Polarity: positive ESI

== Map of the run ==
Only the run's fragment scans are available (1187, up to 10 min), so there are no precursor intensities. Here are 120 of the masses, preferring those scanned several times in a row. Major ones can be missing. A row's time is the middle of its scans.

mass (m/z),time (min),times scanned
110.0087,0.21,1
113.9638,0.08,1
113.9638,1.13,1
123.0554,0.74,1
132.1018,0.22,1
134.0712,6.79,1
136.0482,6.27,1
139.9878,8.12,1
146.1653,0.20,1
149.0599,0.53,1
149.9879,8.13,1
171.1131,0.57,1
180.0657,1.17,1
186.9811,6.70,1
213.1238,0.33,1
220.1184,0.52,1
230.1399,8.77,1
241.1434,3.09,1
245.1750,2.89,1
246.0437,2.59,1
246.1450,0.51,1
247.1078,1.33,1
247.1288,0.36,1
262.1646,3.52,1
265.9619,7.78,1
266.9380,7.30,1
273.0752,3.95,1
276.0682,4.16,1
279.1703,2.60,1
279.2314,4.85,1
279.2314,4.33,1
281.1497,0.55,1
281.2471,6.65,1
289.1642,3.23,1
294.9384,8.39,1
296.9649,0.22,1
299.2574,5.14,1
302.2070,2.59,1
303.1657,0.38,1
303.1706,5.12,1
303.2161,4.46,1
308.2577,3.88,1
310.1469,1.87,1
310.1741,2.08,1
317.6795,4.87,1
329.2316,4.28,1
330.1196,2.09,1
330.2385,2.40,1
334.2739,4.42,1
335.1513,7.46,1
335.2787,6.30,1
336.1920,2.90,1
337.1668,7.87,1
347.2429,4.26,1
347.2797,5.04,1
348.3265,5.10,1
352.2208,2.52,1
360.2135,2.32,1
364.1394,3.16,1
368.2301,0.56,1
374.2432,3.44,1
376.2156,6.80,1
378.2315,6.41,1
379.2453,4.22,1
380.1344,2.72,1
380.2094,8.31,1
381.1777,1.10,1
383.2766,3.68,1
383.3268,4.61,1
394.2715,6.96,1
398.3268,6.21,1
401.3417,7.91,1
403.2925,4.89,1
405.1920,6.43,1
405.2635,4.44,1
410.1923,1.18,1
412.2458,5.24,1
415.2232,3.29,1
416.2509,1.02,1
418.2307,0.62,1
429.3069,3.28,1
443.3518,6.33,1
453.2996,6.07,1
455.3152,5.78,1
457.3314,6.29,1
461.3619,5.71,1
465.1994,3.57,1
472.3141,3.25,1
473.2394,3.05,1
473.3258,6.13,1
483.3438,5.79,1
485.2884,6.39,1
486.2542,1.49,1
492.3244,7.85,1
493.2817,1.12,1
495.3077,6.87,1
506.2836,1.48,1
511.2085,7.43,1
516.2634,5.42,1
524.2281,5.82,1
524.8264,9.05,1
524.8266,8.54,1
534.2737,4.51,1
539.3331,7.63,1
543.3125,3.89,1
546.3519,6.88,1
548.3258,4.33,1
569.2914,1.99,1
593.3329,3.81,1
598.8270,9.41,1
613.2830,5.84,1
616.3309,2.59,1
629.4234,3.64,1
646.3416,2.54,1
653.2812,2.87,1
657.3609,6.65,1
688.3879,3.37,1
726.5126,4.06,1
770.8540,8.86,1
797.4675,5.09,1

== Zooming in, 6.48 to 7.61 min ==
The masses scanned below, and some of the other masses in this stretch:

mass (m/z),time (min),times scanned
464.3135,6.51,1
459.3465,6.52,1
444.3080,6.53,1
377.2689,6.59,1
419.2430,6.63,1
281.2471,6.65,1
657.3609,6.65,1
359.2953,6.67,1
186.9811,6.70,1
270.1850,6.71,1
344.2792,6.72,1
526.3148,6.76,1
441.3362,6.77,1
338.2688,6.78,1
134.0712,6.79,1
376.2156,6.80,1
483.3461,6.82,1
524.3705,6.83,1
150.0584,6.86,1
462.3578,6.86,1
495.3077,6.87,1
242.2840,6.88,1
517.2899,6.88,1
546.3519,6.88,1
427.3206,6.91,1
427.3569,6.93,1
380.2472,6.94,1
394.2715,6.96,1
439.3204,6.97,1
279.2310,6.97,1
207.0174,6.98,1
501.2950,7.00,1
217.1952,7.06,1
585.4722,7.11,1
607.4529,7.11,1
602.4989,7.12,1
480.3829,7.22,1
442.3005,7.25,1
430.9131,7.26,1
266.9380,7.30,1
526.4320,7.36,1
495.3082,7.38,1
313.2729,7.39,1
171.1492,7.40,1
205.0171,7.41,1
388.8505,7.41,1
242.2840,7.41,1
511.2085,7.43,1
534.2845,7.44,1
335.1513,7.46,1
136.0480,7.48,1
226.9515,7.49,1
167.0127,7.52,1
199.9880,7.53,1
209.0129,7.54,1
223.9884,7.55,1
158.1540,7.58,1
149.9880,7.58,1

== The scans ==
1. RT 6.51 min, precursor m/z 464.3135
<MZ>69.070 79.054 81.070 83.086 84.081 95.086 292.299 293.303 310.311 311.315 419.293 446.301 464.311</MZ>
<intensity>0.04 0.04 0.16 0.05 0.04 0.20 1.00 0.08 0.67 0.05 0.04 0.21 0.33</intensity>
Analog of LPE O-16:1; mass difference +26.0157, +C2H2. That gives C23H46NO6P ([M+H]+). Most simply C2H2 more (two carbons and a double bond), position undetermined. Treat the relationship as a lead only.
Annotated peaks: 464.311 C23H47NO6P+ precursor | 446.301 C23H45NO5P+ | 310.311 C20H40NO+ | 292.299 C20H38N+ | 95.086 C7H11+ | 84.081 C5H10N+ | 83.086 C6H11+ | 81.070 C6H9+ | 79.054 C6H7+

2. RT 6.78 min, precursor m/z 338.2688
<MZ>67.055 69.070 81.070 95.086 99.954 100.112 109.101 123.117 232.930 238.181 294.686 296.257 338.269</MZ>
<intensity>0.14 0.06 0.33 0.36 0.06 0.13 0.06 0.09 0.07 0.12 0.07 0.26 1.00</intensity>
Composition C20H36NO3+; not identified further.
Annotated peaks: 338.269 C20H36NO3+ precursor | 296.257 C18H34NO2+ | 238.181 C14H24NO2+ | 123.117 C9H15+ | 109.101 C8H13+ | 100.112 C6H14N+ | 95.086 C7H11+ | 81.070 C6H9+ | 69.070 C5H9+ | 67.055 C5H7+

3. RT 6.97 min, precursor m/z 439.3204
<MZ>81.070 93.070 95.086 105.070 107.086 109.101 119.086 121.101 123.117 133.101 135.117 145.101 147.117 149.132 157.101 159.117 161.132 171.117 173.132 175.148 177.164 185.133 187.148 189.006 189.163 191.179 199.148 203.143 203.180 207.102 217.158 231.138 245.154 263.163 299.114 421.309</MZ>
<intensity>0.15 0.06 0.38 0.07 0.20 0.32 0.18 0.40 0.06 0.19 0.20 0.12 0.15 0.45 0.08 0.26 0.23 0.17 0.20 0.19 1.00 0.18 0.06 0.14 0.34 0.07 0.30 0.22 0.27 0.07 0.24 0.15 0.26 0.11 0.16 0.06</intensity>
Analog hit: 3-Hydroxy-11-ursen-28,13-olide | CC1CCC23CCC4(C)C5(C)CCC6C(C)(C)C(O)CCC6(C)C5C=CC4(OC2=O)C3C1C | [M+H-H2O]+ | delta +1.9793 | +O -CH2. That gives C29H43O3+. The link is tentative.
Annotated peaks: 231.138 C15H19O2+ | 217.158 C15H21O+ | 203.180 C15H23+ | 203.143 C14H19O+ | 199.148 C15H19+ | 191.179 C14H23+ | 189.163 C14H21+ | 187.148 C14H19+ | 185.133 C14H17+ | 177.164 C13H21+ | 175.148 C13H19+ | 173.132 C13H17+ | 171.117 C13H15+ | 161.132 C12H17+ | 159.117 C12H15+ | 157.101 C12H13+ | 149.132 C11H17+ | 147.117 C11H15+ | 145.101 C11H13+ | 135.117 C10H15+ | 133.101 C10H13+ | 123.117 C9H15+ | 121.101 C9H13+ | 119.086 C9H11+ | 109.101 C8H13+ | 107.086 C8H11+ | 105.070 C8H9+ | 95.086 C7H11+ | 93.070 C7H9+ | 81.070 C6H9+

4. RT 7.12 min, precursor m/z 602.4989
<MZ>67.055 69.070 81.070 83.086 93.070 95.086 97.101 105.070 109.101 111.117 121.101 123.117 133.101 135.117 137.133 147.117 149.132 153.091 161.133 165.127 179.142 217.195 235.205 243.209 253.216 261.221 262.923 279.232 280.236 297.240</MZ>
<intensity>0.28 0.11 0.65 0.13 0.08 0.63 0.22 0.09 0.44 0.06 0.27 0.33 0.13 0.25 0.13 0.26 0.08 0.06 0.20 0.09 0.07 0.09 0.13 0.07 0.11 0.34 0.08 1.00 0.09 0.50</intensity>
Likely formula C34H64O7 ([M+NH4]+, ion C34H68NO7+).
Annotated peaks: 279.232 C18H31O2+ | 261.221 C18H29O+ | 253.216 C16H29O2+ | 235.205 C16H27O+ | 217.195 C16H25+ | 179.142 C12H19O+ | 165.127 C11H17O+ | 161.133 C12H17+ | 153.091 C9H13O2+ | 149.132 C11H17+ | 147.117 C11H15+ | 137.133 C10H17+ | 135.117 C10H15+ | 133.101 C10H13+ | 123.117 C9H15+ | 121.101 C9H13+ | 111.117 C8H15+ | 109.101 C8H13+ | 105.070 C8H9+ | 97.101 C7H13+ | 95.086 C7H11+ | 93.070 C7H9+ | 83.086 C6H11+ | 81.070 C6H9+ | 69.070 C5H9+ | 67.055 C5H7+

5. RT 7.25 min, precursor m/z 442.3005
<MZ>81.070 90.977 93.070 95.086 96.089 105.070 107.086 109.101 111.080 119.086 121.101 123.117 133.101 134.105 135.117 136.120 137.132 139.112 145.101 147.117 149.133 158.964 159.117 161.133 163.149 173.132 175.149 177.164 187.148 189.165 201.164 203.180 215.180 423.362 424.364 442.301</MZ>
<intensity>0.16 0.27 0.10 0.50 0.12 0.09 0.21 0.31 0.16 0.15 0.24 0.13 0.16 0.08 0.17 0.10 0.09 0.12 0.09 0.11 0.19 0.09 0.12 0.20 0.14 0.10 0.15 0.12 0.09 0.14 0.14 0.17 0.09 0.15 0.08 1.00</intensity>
Tentative composition C26H42NaO4+. What was isolated is the M+1 isotope of that ion.

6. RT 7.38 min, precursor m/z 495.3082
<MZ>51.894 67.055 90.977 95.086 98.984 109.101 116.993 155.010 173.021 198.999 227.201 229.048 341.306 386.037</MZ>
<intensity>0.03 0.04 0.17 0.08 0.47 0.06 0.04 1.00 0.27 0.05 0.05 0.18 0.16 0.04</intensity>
Likely formula C24H47O8P ([M+H]+, ion C24H48O8P+). Class: Glycerophospholipids.
Annotated peaks: 341.306 C21H41O3+ | 229.048 C6H14O7P+ | 227.201 C14H27O2+ | 173.021 C3H10O6P+ | 155.010 C3H8O5P+ | 109.101 C8H13+ | 98.984 H4O4P+ | 95.086 C7H11+

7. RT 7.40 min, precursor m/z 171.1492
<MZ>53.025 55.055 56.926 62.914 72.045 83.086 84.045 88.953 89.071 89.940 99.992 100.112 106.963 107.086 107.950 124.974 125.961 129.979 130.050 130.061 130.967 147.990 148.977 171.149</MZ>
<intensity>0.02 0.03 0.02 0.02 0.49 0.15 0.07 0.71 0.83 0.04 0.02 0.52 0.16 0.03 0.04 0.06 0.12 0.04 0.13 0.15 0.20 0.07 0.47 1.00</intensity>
Likely formula C9H18N2O ([M+H]+, ion C9H19N2O+).
Ranked candidates for C9H18N2O [M+H]+: 3-Cyclohexyl-1,1-dimethylurea, CN(C)C(=O)NC1CCCCC1 0.32 | 1-Cyclohexyl-3-ethylurea, CCNC(=O)NC1CCCCC1 0.04 | other 0.64
Annotated peaks: 171.149 C9H19N2O+ precursor | 100.112 C6H14N+ | 89.071 C3H9N2O+ | 84.045 C4H6NO+ | 83.086 C6H11+ | 72.045 C3H6NO+ | 55.055 C4H7+

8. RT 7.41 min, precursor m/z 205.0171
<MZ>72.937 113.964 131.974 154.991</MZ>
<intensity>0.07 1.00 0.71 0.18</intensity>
Likely inorganic or metal-containing ion.

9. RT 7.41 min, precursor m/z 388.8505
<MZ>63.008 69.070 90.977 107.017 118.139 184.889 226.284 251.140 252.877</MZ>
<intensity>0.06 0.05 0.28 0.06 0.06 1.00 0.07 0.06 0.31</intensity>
Likely inorganic or metal-containing ion.

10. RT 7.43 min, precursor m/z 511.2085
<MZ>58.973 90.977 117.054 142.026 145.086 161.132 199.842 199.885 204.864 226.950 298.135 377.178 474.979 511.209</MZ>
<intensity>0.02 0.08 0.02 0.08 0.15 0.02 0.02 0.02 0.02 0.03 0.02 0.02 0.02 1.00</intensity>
Tentative composition C30H32NaO6+. This scan alone may not settle the call.
Annotated peaks: 511.209 C30H32NaO6+ precursor | 298.135 C22H18O+• | 145.086 C7H13O3+ | 142.026 C6H6O4+• | 117.054 C5H9O3+

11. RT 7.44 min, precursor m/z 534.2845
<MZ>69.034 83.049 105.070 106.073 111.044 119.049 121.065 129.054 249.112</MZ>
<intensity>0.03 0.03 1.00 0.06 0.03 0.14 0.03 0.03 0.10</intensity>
Candidate ion formulas, none certain: C32H40NO6+ 0.75. Under C32H40NO6+: assigned product ions: 249.112 C14H17O4+, 119.049 C8H7O+, 105.070 C8H9+. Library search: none.

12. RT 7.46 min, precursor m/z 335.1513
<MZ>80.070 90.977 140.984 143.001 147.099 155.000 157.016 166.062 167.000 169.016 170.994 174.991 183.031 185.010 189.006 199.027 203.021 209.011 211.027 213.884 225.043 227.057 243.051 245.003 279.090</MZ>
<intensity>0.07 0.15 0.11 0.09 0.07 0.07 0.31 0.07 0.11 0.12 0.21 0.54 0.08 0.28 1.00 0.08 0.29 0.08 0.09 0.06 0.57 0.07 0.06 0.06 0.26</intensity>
Reads as nickel adduct ion (NiC18H29O2+).

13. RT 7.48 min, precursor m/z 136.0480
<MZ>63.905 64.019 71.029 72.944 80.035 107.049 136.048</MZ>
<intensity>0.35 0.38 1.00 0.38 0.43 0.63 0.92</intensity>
Tentative composition C4H7N3NaO+. This ion alone may not settle the call.

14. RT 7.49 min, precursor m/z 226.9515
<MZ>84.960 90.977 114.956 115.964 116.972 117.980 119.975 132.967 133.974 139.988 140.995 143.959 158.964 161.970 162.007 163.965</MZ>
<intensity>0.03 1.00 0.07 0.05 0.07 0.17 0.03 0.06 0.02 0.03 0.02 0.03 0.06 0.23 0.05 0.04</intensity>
Likely salt cluster ion.

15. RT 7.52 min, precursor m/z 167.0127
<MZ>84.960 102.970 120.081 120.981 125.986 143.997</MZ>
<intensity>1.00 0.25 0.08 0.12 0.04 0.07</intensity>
Likely inorganic or metal-containing ion.

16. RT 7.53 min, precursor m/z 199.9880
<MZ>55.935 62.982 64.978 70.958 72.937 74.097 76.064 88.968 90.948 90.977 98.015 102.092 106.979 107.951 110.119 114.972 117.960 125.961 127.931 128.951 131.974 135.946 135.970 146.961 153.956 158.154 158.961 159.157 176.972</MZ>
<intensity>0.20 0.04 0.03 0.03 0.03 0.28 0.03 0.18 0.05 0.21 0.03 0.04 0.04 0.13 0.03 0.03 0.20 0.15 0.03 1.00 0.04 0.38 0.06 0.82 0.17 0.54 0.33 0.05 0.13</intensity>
Likely inorganic or metal-containing ion.

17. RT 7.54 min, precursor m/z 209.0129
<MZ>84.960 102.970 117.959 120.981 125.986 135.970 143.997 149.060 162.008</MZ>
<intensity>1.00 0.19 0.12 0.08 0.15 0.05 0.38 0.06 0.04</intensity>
Likely inorganic or metal-containing ion.

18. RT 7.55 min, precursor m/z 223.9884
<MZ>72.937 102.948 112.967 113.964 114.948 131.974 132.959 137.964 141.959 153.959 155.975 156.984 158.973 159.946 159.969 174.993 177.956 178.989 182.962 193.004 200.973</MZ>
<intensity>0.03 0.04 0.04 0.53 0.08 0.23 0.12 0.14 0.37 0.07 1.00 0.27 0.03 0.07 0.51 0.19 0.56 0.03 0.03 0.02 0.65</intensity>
Likely inorganic or metal-containing ion.

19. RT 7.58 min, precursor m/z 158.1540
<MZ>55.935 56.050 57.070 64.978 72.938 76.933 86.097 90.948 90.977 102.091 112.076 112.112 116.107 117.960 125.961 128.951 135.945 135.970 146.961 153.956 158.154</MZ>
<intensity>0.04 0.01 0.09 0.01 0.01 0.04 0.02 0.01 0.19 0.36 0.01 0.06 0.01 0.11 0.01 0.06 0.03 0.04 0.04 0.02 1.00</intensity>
Likely formula C9H19NO ([M+H]+, ion C9H20NO+).
Annotated peaks: 158.154 C9H20NO+ precursor | 112.112 C7H14N+ | 102.091 C5H12NO+ | 86.097 C5H12N+ | 57.070 C4H9+

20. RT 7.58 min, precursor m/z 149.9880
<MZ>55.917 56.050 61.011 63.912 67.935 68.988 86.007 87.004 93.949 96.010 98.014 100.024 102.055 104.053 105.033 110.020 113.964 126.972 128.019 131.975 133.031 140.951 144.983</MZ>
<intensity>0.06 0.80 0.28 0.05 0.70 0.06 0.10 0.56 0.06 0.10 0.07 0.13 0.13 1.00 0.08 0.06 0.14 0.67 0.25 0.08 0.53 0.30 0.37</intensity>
No formula scored well. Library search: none.

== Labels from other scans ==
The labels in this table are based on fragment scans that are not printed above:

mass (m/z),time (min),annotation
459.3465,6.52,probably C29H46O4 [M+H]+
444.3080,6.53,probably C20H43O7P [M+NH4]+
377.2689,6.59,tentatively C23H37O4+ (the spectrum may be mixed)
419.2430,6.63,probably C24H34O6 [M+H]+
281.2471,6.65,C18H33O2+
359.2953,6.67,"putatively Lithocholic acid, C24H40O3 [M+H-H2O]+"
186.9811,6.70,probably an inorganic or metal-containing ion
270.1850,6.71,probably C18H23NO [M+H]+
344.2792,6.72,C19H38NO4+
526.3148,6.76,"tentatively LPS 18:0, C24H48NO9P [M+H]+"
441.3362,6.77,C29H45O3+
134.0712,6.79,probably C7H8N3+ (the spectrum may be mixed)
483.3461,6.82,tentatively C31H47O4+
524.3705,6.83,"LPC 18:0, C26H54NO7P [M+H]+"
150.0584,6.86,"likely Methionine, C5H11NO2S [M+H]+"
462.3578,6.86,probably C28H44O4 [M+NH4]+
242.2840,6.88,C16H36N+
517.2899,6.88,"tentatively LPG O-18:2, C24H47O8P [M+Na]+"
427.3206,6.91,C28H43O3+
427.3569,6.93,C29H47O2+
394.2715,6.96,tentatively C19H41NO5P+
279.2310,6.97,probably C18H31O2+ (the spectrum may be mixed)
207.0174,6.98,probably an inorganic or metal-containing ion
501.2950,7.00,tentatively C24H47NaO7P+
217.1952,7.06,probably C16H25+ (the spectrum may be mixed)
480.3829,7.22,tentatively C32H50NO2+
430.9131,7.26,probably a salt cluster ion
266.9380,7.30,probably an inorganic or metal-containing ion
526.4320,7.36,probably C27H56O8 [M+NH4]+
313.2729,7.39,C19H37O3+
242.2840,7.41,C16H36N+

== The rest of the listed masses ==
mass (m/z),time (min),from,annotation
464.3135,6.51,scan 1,probably C23H46NO6P [M+H]+
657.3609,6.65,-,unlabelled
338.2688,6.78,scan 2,C20H36NO3+
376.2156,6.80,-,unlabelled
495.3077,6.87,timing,probably [M+H]+ of the molecule that gives 517.2899 (tentatively LPG O-18:2)
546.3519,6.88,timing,probably [M+Na]+ of the molecule that gives 524.3705 (LPC 18:0)
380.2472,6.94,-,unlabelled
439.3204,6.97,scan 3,C29H43O3+
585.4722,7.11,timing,probably [M+H]+ of the molecule that gives 602.4989 (C34H64O7)
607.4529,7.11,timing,probably [M+Na]+ of the molecule that gives 602.4989 (C34H64O7)
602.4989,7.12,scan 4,probably C34H64O7 [M+NH4]+
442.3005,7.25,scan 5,perhaps an isotope peak of C26H42NaO4+
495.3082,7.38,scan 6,probably C24H47O8P [M+H]+
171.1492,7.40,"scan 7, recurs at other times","probably C9H18N2O [M+H]+ (perhaps background, or a peak's tail)"
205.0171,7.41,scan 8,probably an inorganic or metal-containing ion
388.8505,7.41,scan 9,probably an inorganic or metal-containing ion
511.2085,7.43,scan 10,tentatively C30H32NaO6+
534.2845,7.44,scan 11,unlabelled
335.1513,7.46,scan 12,probably a nickel adduct ion
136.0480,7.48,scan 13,tentatively C4H7N3NaO+
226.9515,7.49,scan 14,probably a salt cluster ion
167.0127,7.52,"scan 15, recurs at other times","probably an inorganic or metal-containing ion (perhaps background, or a peak's tail)"
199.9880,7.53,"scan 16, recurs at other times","probably an inorganic or metal-containing ion (perhaps background, or a peak's tail)"
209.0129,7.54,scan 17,probably an inorganic or metal-containing ion
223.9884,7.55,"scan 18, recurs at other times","probably an inorganic or metal-containing ion (perhaps background, or a peak's tail)"
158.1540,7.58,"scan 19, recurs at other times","probably C9H19NO [M+H]+ (perhaps background, or a peak's tail)"
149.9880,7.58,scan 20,unlabelled

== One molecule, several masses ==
- At 6.83 min, 2 masses probably come from one molecule, LPC 18:0 (C26H54NO7P): 524.3705 [M+H]+ and 546.3519 [M+Na]+.
- At 6.88 min, 2 masses probably come from one molecule, tentatively LPG O-18:2 (C24H47O8P): 517.2899 [M+Na]+ and 495.3077 [M+H]+.
- At 7.12 min, 3 masses probably come from one molecule, C34H64O7: 602.4989 [M+NH4]+, 585.4722 [M+H]+ and 607.4529 [M+Na]+.